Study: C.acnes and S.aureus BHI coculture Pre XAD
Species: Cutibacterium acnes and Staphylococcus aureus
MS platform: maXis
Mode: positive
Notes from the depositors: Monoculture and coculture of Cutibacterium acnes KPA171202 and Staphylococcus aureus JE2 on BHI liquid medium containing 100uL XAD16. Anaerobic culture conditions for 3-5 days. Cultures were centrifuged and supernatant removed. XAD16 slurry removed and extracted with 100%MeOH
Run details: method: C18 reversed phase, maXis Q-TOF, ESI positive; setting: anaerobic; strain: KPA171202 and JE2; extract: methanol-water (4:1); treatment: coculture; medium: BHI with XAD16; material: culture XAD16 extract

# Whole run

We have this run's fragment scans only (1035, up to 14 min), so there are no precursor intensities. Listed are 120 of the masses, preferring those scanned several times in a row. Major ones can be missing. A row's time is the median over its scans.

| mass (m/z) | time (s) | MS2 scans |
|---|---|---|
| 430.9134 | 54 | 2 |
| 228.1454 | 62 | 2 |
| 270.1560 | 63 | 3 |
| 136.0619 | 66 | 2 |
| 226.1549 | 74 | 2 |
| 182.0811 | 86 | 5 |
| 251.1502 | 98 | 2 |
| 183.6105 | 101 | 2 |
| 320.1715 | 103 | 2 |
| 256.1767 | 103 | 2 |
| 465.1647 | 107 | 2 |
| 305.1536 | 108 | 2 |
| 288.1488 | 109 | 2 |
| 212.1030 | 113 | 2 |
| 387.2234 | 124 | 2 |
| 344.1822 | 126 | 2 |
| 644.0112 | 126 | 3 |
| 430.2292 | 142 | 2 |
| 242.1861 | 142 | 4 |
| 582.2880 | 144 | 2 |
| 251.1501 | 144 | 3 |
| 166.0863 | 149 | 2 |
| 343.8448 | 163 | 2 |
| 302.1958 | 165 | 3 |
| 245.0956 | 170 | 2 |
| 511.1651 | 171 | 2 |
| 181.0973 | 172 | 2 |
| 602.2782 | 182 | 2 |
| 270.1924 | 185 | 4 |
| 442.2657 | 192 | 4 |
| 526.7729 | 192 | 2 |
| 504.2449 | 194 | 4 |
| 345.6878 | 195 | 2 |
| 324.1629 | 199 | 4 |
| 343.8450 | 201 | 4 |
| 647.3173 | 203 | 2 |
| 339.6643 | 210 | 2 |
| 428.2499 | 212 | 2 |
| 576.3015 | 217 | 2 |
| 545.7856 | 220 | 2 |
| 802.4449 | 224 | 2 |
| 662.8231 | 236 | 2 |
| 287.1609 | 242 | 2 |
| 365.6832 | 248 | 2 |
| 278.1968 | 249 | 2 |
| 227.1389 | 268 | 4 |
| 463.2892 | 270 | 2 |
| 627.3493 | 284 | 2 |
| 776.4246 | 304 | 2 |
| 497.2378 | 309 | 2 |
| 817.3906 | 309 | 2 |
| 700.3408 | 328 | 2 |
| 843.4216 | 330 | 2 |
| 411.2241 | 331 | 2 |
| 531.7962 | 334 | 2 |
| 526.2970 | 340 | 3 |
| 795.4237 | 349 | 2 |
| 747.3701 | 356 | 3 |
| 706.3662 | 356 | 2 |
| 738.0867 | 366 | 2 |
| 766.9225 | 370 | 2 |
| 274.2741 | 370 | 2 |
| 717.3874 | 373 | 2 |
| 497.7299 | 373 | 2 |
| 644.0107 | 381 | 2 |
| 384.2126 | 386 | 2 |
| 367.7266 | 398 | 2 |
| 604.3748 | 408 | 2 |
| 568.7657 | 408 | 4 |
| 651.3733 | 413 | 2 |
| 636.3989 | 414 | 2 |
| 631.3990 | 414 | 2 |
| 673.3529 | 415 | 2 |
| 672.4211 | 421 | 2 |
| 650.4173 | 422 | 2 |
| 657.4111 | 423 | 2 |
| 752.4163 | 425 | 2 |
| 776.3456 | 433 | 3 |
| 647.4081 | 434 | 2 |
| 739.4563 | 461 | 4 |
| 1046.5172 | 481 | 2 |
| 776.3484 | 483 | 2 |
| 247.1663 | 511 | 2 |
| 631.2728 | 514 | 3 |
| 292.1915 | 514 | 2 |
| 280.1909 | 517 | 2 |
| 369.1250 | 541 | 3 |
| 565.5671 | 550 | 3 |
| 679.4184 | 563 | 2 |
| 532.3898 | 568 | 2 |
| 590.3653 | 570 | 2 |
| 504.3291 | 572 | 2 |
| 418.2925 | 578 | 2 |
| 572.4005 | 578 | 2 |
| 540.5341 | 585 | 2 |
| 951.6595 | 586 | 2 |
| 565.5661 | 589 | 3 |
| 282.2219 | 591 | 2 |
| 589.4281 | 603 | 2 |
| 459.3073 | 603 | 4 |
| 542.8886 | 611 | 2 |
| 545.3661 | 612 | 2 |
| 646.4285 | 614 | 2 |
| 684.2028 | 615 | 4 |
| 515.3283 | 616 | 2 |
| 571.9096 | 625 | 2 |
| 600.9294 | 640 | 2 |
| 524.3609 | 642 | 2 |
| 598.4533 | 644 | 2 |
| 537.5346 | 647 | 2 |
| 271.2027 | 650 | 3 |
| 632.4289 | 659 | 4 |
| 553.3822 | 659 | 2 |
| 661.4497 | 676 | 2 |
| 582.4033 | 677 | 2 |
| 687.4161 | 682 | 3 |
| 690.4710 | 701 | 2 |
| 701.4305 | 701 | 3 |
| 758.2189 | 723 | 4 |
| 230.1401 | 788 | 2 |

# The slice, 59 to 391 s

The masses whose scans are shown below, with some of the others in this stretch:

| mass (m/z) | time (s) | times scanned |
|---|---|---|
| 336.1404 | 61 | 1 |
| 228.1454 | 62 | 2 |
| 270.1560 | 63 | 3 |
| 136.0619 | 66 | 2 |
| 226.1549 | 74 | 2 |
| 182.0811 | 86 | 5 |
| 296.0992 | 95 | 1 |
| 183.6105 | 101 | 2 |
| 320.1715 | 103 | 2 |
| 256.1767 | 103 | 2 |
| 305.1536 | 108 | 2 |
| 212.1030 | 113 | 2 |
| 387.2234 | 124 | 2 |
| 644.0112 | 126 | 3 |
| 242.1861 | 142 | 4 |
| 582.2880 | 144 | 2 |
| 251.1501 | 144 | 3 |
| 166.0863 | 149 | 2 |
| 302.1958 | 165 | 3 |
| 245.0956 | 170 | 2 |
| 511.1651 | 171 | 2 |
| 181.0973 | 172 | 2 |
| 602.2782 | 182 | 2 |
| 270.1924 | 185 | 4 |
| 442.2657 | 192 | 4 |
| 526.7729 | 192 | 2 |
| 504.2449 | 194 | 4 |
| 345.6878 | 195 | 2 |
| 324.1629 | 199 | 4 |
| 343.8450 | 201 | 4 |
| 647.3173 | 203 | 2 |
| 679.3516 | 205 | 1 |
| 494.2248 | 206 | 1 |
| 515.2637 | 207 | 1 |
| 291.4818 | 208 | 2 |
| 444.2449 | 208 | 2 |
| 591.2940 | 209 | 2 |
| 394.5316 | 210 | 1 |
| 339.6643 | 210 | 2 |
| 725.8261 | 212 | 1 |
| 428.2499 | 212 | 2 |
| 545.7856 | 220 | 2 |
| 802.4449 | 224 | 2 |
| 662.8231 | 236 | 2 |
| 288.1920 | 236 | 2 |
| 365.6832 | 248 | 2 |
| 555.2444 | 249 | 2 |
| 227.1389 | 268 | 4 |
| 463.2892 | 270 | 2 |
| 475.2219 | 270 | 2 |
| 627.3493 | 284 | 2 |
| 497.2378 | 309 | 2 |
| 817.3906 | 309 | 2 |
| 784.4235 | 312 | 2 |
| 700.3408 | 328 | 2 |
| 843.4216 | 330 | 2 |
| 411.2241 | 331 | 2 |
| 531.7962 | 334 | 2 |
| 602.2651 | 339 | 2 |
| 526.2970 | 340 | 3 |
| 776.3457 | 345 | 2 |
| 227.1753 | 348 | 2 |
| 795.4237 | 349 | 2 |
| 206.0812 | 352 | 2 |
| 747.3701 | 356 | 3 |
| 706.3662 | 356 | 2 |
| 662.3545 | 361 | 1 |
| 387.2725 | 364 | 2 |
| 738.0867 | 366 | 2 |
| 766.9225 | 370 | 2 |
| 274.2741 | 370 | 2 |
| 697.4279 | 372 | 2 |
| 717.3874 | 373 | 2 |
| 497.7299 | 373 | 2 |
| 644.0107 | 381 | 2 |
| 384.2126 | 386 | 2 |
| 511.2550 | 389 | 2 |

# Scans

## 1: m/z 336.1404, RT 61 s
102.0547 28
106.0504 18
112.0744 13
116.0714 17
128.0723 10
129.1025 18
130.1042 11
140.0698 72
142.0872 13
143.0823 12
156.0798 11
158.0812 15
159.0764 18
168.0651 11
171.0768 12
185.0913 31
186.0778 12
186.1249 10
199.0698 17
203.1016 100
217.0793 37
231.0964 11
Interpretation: [M+H]+ of C12H21N3O8; a weak lead is Thr-Glu-Ser, CC(O)C(N)C(=O)NC(CCC(=O)O)C(=O)NC(CO)C(=O)O or something close to it. Confidence 0.51. Likely class: Polypeptides.
Possible structures for C12H21N3O8 [M+H]+ (probability): Thr-Glu-Ser, CC(O)C(N)C(=O)NC(CCC(=O)O)C(=O)NC(CO)C(=O)O: 37% | something else: 63%
Assigned peaks: 231.0964 C9H15N2O5+ | 203.1016 C8H15N2O4+ | 186.0778 C11H10N2O+• | 185.0913 C8H13N2O3+ | 171.0768 C7H11N2O3+ | 168.0651 C8H10NO3+ | 159.0764 C6H11N2O3+ | 158.0812 C7H12NO3+ | 156.0798 C11H10N+ | 143.0823 C6H11N2O2+ | 140.0698 C7H10NO2+ | 129.1025 C6H13N2O+ | 116.0714 C5H10NO2+ | 106.0504 C3H8NO3+ | 102.0547 C4H8NO2+

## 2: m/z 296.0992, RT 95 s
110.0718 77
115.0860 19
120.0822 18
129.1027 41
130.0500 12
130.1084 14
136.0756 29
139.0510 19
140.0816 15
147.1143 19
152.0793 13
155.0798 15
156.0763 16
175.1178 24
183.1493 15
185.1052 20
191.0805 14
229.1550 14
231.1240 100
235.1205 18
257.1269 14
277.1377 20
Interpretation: Mass differences fit C2H8NO4P to 155.0798. Small ions: 156.0763 C6H10N3O2+, 140.0816 C6H10N3O+, 136.0756 C8H10NO+, 130.0500 C5H8NO3+, 129.1027 C6H13N2O+, 115.0860 C5H11N2O+. Commonly read as 136.0756 (tyrosine immonium), though other structures fit. No formula scored well. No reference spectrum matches.

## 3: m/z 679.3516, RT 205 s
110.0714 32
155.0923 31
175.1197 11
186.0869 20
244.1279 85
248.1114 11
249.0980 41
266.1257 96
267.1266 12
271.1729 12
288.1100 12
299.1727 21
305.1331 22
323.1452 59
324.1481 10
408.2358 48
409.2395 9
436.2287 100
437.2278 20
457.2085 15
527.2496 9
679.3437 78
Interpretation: Small ions: 155.0923 C6H11N4O+, 110.0714 C5H8N3+. Commonly read as 110.0714 (histidine immonium), though other structures fit. No formula scored well. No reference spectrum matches.

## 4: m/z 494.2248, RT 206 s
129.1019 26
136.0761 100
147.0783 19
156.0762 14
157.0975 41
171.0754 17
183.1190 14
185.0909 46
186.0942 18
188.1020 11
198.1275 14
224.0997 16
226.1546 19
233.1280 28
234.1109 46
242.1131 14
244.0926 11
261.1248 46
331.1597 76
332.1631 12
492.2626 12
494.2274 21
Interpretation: [M+H]+ of C22H31N5O8; a weak lead is CC(NC(=O)CNC(=O)C(CO)NC(=O)C1CCCN1C(=O)C(N)Cc1ccc(O)cc1)C(=O)O or something close to it. Confidence 0.67.
Assigned peaks: 494.2274 C22H32N5O8+ (precursor) | 244.0926 C9H14N3O5+ | 242.1131 C10H16N3O4+ | 234.1109 C11H14N4O2+• | 233.1280 C13H17N2O2+ | 226.1546 C11H20N3O2+ | 224.0997 C5H14N5O5+ | 198.1275 C14H16N+ | 188.1020 C7H14N3O3+ | 185.0909 C6H11N5O2+• | 157.0975 C7H13N2O2+ | 156.0762 C6H10N3O2+ | 147.0783 C8H9N3+• | 136.0761 C8H10NO+ | 129.1019 C6H13N2O+

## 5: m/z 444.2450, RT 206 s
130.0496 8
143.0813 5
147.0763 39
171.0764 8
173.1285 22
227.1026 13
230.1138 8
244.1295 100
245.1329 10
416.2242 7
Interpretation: Ion C19H34N5O7+, likely [M+H]+ of C19H33N5O7; structure open. Confidence 0.97.
Possible structures for C19H33N5O7 [M+H]+ (probability): CCC(C)C(NC(=O)C(N)CO)C(=O)N1CCCC1C(=O)NC(CCC(N)=O)C(=O)O (in silico): 13% | CC(C)CC(NC(=O)C(N)CO)C(=O)N1CCCC1C(=O)NC(CCC(N)=O)C(=O)O (in silico): 6% | something else: 81%
Assigned peaks: 244.1295 C10H18N3O4+ | 230.1138 C9H16N3O4+ | 227.1026 C10H15N2O4+ | 173.1285 C8H17N2O2+ | 171.0764 C7H11N2O3+ | 147.0763 C5H11N2O3+ | 143.0813 C6H11N2O2+ | 130.0496 C5H8NO3+

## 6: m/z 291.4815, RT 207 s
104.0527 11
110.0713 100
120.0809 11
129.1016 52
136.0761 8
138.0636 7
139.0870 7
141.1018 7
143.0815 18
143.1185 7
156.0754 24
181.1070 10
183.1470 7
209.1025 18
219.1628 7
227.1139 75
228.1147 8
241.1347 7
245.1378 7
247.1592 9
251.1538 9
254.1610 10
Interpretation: No formula scored well. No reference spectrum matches.

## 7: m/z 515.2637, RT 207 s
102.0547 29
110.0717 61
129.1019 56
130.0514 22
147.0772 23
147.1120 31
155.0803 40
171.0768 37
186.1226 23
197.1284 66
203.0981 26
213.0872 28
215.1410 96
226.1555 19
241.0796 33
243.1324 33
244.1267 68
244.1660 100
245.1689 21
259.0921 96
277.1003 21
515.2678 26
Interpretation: Small ions: 171.0768 C7H11N2O3+, 129.1019 C6H13N2O+, 102.0547 C4H8NO2+. No formula scored well. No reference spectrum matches.

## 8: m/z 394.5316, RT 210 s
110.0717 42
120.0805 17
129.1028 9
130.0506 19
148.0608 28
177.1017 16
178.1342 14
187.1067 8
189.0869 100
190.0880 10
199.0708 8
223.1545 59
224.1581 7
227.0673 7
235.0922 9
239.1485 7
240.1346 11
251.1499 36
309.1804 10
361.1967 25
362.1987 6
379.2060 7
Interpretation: Small ions: 129.1028 C6H13N2O+, 120.0805 C8H10N+. Commonly read as 120.0805 (phenylalanine immonium), though other structures fit. No formula scored well. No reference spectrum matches.

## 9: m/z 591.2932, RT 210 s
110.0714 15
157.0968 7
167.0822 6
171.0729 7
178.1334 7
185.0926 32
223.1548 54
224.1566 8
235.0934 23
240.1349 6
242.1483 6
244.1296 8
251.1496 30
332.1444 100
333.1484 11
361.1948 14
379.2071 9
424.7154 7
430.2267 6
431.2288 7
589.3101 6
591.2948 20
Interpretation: Small ions: 157.0968 C7H13N2O2+, 110.0714 C5H8N3+. No formula scored well. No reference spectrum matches.

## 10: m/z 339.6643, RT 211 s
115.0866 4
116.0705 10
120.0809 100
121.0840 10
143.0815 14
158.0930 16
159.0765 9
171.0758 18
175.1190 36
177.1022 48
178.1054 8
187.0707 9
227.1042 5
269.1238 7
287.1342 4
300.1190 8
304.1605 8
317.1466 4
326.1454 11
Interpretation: Small ions: 120.0809 C8H10N+, 116.0705 C5H10NO2+. Commonly read as 120.0809 (phenylalanine immonium), though other structures fit. No formula scored well. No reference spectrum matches.

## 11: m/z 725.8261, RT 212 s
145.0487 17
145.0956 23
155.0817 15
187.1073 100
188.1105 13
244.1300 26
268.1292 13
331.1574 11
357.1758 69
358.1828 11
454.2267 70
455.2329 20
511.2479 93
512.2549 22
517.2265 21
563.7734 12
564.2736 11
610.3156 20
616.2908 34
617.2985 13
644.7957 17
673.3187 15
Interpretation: Mass differences fit C6H10O5 to 563.7734. Small ions: 155.0817 C7H11N2O2+. No formula scored well. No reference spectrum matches.

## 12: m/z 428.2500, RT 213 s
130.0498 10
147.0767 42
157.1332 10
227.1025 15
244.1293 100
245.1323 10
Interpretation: Ion C19H34N5O6+, likely [M+H]+ of C19H33N5O6; structure open. Confidence 1.00.
Possible structures for C19H33N5O6 [M+H]+ (probability): CCC(C)C(NC(=O)C(C)N)C(=O)N1CCCC1C(=O)NC(CCC(N)=O)C(=O)O (in silico): 13% | CC(C)CC(NC(=O)C(C)N)C(=O)N1CCCC1C(=O)NC(CCC(N)=O)C(=O)O (in silico): 8% | something else: 79%
Assigned peaks: 244.1293 C10H18N3O4+ | 227.1025 C10H15N2O4+ | 157.1332 C8H17N2O+ | 147.0767 C5H11N2O3+ | 130.0498 C5H8NO3+

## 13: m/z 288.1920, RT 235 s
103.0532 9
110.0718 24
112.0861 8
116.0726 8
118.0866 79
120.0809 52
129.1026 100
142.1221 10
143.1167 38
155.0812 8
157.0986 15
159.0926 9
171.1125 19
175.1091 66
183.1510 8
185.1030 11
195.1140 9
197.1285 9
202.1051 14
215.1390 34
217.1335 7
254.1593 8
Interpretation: Ion C13H26N3O4+, likely [M+H]+ of C13H25N3O4; structure open. Confidence 0.96.
Assigned peaks: 217.1335 C13H17N2O+ | 215.1390 C10H19N2O3+ (C3H7NO lost) | 197.1285 C10H17N2O2+ (C3H9NO2 lost) | 171.1125 C8H15N2O2+ | 159.0926 C10H11N2+ | 155.0812 C7H11N2O2+ | 142.1221 C8H16NO+ | 129.1026 C6H13N2O+ | 120.0809 C8H10N+ | 118.0866 C5H12NO2+ | 112.0861 C5H10N3+ | 110.0718 C5H8N3+ | 103.0532 C8H7+

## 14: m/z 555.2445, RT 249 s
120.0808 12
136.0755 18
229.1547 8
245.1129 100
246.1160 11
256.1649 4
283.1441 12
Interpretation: Ion C28H35N4O8+, likely [M+H]+ of C28H34N4O8; structure open. Confidence 0.97. Likely class: Polypeptides.
Possible structures for C28H34N4O8 [M+H]+ (probability): NC(Cc1ccccc1)C(=O)NC(Cc1ccc(O)cc1)C(=O)N1CCCC1C(=O)NC(CCC(=O)O)C(=O)O (in silico): 20% | NC(Cc1ccc(O)cc1)C(=O)NC(Cc1ccccc1)C(=O)N1CCCC1C(=O)NC(CCC(=O)O)C(=O)O (in silico): 3% | something else: 77%
Assigned peaks: 283.1441 C17H19N2O2+ | 256.1649 C12H22N3O3+ | 245.1129 C10H17N2O5+ | 229.1547 C11H21N2O3+ | 136.0755 C8H10NO+ | 120.0808 C8H10N+

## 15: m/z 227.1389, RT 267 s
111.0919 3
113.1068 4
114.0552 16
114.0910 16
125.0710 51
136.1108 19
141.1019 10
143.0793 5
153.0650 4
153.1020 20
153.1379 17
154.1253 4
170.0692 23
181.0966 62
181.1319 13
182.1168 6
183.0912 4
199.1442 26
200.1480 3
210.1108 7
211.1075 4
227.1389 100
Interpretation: Ion C11H19N2O3+, likely [M+H]+ of C11H18N2O3; structure open. Confidence 0.98.
Assigned peaks: 227.1389 C11H19N2O3+ (precursor) | 211.1075 C10H15N2O3+ (CH4 lost) | 199.1442 C10H19N2O2+ (CO lost) | 182.1168 C10H16NO2+ (CH3NO lost) | 181.0966 C9H13N2O2+ (C2H6O lost) | 170.0692 C7H10N2O3+• | 153.1379 C9H17N2+ (C2H2O3 lost) | 153.1020 C8H13N2O+ (C3H6O2 lost) | 153.0650 C7H9N2O2+ (C4H10O lost) | 141.1019 C7H13N2O+ (C4H6O2 lost) | 125.0710 C6H9N2O+ | 114.0910 C6H12NO+ | 114.0552 C5H8NO2+ | 113.1068 C6H13N2+ | 111.0919 C6H11N2+

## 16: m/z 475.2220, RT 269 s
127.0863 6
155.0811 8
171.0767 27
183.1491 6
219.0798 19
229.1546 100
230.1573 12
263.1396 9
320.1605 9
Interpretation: Ion C20H35N4O7S+, likely [M+H]+ of C20H34N4O7S; structure open. Confidence 0.98.
Possible structures for C20H34N4O7S [M+H]+ (probability): CCC(C)C(NC(=O)C1CCCN1C(=O)C(CCSC)NC(=O)C(N)CC(=O)O)C(=O)O (in silico): 12% | CSCCC(NC(=O)C(N)CC(=O)O)C(=O)N1CCCC1C(=O)NC(CC(C)C)C(=O)O (in silico): 4% | something else: 84%
Assigned peaks: 320.1605 C16H22N3O4+ | 263.1396 C14H19N2O3+ | 229.1546 C11H21N2O3+ | 183.1491 C10H19N2O+ | 171.0767 C7H11N2O3+ | 155.0811 C7H11N2O2+ | 127.0863 C6H11N2O+

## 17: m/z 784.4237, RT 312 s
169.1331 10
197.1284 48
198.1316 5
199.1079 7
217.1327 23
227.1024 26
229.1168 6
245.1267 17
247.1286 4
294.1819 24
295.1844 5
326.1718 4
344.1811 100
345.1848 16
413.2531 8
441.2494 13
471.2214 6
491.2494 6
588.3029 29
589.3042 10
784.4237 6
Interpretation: Ion C39H58N7O10+, likely [M+H]+ of C39H57N7O10; structure open. Confidence 0.98.
Possible structures for C39H57N7O10 [M+H]+ (probability): CC(C)C(NC(=O)C(CCC(=O)O)NC(=O)C1CCCN1C(=O)C(Cc1ccccc1)NC(=O)C1CCCN1C(=O)C(NC(=O)C1CCCN1)C(C)C)C(=O)O (in silico): 7% | CC(C)C(N)C(=O)N1CCCC1C(=O)N1CCCC1C(=O)NC(Cc1ccccc1)C(=O)N1CCCC1C(=O)NC(CCC(=O)O)C(=O)NC(C(=O)O)C(C)C (in silico): 4% | something else: 89%
Assigned peaks: 784.4237 C39H58N7O10+ (precursor) | 588.3029 C29H42N5O8+ | 491.2494 C24H35N4O7+ | 471.2214 C23H35O10+ | 344.1811 C15H26N3O6+ | 294.1819 C15H24N3O3+ | 245.1267 C12H15N5O+• | 227.1024 C10H15N2O4+ | 217.1327 C13H17N2O+ | 199.1079 C9H15N2O3+ | 197.1284 C10H17N2O2+ | 169.1331 C9H17N2O+

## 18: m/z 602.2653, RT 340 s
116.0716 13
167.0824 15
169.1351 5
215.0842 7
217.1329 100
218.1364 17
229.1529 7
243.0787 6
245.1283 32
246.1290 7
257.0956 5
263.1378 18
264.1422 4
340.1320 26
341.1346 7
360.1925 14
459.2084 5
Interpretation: Ion C29H40N5O7S+, likely [M+H]+ of C29H39N5O7S; structure open. Confidence 0.96.
Possible structures for C29H39N5O7S [M+H]+ (probability): CSCCC(NC(=O)C1CCC(=O)N1)C(=O)N1CCCC1C(=O)NC(Cc1ccccc1)C(=O)N1CCCC1C(=O)O (in silico): 22% | something else: 78%
Assigned peaks: 360.1925 C19H26N3O4+ | 340.1320 C15H22N3O4S+ | 263.1378 C12H17N5O2+• | 245.1283 C14H17N2O2+ | 217.1329 C13H17N2O+ | 215.0842 C9H15N2O2S+ | 167.0824 C8H11N2O2+

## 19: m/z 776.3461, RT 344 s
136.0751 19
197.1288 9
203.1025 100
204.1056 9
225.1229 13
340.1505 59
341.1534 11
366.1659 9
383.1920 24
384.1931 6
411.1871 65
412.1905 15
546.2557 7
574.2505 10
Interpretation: Ion C35H50N7O13+, likely [M+H]+ of C35H49N7O13; structure open. Confidence 0.96.
Possible structures for C35H49N7O13 [M+H]+ (probability): CC(C)CC(NC(=O)C1CCC(=O)N1)C(=O)NC(CC(=O)O)C(=O)NC(C)C(=O)NC(Cc1ccc(O)cc1)C(=O)N1CCCC1C(=O)NC(CO)C(=O)O (in silico): 10% | something else: 90%
Assigned peaks: 225.1229 C11H17N2O3+ | 203.1025 C8H15N2O4+ | 197.1288 C10H17N2O2+ | 136.0751 C8H10NO+

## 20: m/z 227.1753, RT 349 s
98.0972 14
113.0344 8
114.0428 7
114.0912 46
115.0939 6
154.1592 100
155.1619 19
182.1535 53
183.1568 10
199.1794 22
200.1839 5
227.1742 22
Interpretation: Ion C12H23N2O2+, likely [M+H]+ of C12H22N2O2; structure open. Confidence 0.98.
Possible structures for C12H22N2O2 [M+H]+ (probability): Cyclo(L-leucyl-leucyl), CC(C)CC1NC(=O)C(CC(C)C)NC1=O: 49% | Cyclo-(Leu-Ile), CCC(C)C1N=C(O)C(CC(C)C)N=C1O: 6% | cyclo(L-isoleucyl-isoleucyl), CCC(C)C1NC(=O)C(C(C)CC)NC1=O: 5% | something else: 40%
Assigned peaks: 227.1742 C12H23N2O2+ (precursor) | 199.1794 C11H23N2O+ (CO lost) | 182.1535 C11H20NO+ (CH3NO lost) | 154.1592 C10H20N+ (C2H3NO2 lost) | 114.0912 C6H12NO+ | 113.0344 C4H5N2O2+ | 98.0972 C6H12N+

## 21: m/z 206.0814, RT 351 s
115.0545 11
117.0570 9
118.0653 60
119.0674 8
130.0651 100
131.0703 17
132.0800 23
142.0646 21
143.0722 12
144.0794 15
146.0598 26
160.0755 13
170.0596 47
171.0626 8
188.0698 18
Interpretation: Level 2: Indolelactic acid | C11H11NO3 | [M+H]+ | O=C(O)C(O)Cc1c[nH]c2ccccc12.
Assigned peaks: 188.0698 C11H10NO2+ (H2O lost) | 170.0596 C11H8NO+ (2 H2O lost) | 160.0755 C10H10NO+ (CH2O2 lost) | 146.0598 C9H8NO+ (C2H4O2 lost) | 143.0722 C10H9N+• | 142.0646 C10H8N+ (CH2O2 + H2O lost) | 132.0800 C9H10N+ (piece *Cc1c[nH]c2ccccc12) | 130.0651 C9H8N+ indolylmethyl (quinolinium) | 118.0653 C8H8N+ (piece *c1c[nH]c2ccccc12) | 115.0545 C9H7+ (C2H5NO3 lost)

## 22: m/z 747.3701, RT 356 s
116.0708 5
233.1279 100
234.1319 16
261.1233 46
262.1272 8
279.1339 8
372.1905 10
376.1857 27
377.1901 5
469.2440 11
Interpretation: Ion C39H51N6O9+, likely [M+H]+ of C39H50N6O9; structure open. Confidence 0.96.
Assigned peaks: 376.1857 C19H26N3O5+ | 279.1339 C14H19N2O4+ | 261.1233 C14H17N2O3+ | 233.1279 C13H17N2O2+ | 116.0708 C5H10NO2+

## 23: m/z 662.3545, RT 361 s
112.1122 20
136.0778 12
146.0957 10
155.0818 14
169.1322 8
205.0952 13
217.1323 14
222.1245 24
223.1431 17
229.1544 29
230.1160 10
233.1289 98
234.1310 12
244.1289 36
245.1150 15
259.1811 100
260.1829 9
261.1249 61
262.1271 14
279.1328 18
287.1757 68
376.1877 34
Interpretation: Small ions: 155.0818 C7H11N2O2+, 112.1122 C7H14N+. No formula scored well. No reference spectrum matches.

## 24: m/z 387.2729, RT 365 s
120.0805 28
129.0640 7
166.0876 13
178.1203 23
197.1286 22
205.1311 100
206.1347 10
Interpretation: Composition C20H36N4NaO2+; not identified further. Confidence 0.98.
Assigned peaks: 205.1311 C10H18N2NaO+ | 197.1286 C10H17N2O2+ | 178.1203 C9H17NNaO+ | 129.0640 C3H10N2NaO2+ | 120.0805 C8H10N+

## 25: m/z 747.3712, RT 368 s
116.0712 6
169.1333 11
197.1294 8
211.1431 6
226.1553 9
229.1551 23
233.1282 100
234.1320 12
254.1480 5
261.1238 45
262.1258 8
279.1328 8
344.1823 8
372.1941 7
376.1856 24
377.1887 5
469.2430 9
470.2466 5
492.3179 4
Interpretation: Ion C39H51N6O9+, likely [M+H]+ of C39H50N6O9; structure open. Confidence 0.93. Likely class: Polypeptides.
Assigned peaks: 376.1856 C19H26N3O5+ | 344.1823 C15H26N3O6+ | 261.1238 C14H17N2O3+ | 233.1282 C13H17N2O2+ | 229.1551 C11H21N2O3+ | 226.1553 C11H20N3O2+ | 211.1431 C11H19N2O2+ | 169.1333 C9H17N2O+ | 116.0712 C5H10NO2+

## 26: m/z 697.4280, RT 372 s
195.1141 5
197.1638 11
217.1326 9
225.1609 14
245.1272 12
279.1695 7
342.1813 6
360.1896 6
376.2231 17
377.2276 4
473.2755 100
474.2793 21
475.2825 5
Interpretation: Ion C37H57N6O7+, likely [M+H]+ of C37H56N6O7; structure open. Confidence 0.96.
Assigned peaks: 473.2755 C25H37N4O5+ | 376.2231 C20H30N3O4+ | 342.1813 C19H24N3O3+ | 279.1695 C15H23N2O3+ | 245.1272 C12H15N5O+• | 217.1326 C13H17N2O+

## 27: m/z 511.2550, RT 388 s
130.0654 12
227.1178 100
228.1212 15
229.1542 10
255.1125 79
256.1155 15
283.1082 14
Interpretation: Ion C27H35N4O6+, likely [M+H]+ of C27H34N4O6; structure open. Confidence 0.95.
Assigned peaks: 283.1082 C16H15N2O3+ | 255.1125 C15H15N2O2+ | 229.1542 C11H21N2O3+ | 227.1178 C14H15N2O+ | 130.0654 C9H8N+

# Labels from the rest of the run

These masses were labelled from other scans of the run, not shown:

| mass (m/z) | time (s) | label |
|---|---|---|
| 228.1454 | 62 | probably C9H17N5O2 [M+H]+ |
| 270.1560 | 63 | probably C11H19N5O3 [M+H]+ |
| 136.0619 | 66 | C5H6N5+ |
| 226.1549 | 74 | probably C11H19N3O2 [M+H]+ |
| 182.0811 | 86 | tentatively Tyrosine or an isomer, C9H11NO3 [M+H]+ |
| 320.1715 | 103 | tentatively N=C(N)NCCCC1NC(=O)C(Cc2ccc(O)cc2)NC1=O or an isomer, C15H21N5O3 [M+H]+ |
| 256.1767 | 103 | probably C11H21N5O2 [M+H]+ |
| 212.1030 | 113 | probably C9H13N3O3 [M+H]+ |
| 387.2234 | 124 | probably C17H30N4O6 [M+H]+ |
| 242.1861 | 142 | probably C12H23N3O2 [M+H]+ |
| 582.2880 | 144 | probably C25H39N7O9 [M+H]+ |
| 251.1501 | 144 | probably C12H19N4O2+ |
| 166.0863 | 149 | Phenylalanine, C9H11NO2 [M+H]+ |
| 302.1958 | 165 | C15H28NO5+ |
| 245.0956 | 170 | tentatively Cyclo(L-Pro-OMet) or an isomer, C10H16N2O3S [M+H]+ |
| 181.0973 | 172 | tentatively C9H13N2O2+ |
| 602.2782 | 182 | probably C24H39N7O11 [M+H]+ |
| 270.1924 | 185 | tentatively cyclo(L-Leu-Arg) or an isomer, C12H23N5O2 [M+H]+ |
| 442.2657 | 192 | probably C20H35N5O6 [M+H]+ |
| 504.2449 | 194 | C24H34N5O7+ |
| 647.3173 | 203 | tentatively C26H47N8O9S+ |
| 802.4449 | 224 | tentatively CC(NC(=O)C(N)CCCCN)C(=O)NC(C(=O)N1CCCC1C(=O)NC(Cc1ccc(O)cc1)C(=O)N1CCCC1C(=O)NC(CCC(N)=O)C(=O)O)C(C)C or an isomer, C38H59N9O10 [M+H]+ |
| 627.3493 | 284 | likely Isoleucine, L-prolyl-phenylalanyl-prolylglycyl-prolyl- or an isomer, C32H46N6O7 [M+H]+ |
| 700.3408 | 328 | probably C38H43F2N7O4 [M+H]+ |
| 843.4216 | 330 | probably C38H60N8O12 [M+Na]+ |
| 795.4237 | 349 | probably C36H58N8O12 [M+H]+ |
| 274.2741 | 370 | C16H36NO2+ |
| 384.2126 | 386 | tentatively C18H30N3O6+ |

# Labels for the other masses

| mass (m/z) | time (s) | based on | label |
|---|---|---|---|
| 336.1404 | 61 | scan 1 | tentatively Thr-Glu-Ser or an isomer, C12H21N3O8 [M+H]+ |
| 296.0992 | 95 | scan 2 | unassigned |
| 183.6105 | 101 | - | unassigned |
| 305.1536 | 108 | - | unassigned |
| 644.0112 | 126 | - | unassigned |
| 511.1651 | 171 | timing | probably [2M+Na]+ of the molecule that gives 245.0956 (tentatively Cyclo(L-Pro-OMet) or an isomer) |
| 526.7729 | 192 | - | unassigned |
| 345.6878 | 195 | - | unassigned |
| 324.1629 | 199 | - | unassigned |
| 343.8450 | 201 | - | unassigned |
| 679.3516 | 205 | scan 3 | unassigned |
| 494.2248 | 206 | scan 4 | tentatively CC(NC(=O)CNC(=O)C(CO)NC(=O)C1CCCN1C(=O)C(N)Cc1ccc(O)cc1)C(=O)O or an isomer, C22H31N5O8 [M+H]+ |
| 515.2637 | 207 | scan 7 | unassigned |
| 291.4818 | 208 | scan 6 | unassigned |
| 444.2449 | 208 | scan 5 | probably C19H33N5O7 [M+H]+ |
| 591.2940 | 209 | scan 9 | unassigned |
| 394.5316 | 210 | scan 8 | unassigned |
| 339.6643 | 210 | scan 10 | unassigned |
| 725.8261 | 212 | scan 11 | unassigned |
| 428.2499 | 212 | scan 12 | probably C19H33N5O6 [M+H]+ |
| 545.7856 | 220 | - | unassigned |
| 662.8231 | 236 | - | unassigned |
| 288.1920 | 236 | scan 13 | probably C13H25N3O4 [M+H]+ |
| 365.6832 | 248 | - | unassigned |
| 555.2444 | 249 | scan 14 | probably C28H34N4O8 [M+H]+ |
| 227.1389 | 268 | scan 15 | probably C11H18N2O3 [M+H]+ |
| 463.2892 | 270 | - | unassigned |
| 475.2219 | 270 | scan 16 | probably C20H34N4O7S [M+H]+ |
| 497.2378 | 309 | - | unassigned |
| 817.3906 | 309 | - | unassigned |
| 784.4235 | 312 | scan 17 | probably C39H57N7O10 [M+H]+ |
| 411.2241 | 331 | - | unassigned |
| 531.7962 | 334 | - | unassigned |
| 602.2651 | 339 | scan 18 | probably C29H39N5O7S [M+H]+ |
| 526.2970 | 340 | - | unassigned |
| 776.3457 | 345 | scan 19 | probably C35H49N7O13 [M+H]+ |
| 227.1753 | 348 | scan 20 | probably C12H22N2O2 [M+H]+ |
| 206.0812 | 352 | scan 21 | putatively Indolelactic acid, C11H11NO3 [M+H]+ |
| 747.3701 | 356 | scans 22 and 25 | probably C39H50N6O9 [M+H]+ |
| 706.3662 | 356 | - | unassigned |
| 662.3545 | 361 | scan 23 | unassigned |
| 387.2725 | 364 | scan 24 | C20H36N4NaO2+ |
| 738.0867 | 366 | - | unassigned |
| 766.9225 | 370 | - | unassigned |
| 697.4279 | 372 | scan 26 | probably C37H56N6O7 [M+H]+ |
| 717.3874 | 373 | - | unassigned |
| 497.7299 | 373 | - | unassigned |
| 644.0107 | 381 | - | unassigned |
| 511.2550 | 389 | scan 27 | probably C27H34N4O6 [M+H]+ |

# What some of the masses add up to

- At 170 s, 2 masses probably come from one molecule, tentatively Cyclo(L-Pro-OMet) or an isomer (C10H16N2O3S): 245.0956 [M+H]+ and 511.1651 [2M+Na]+.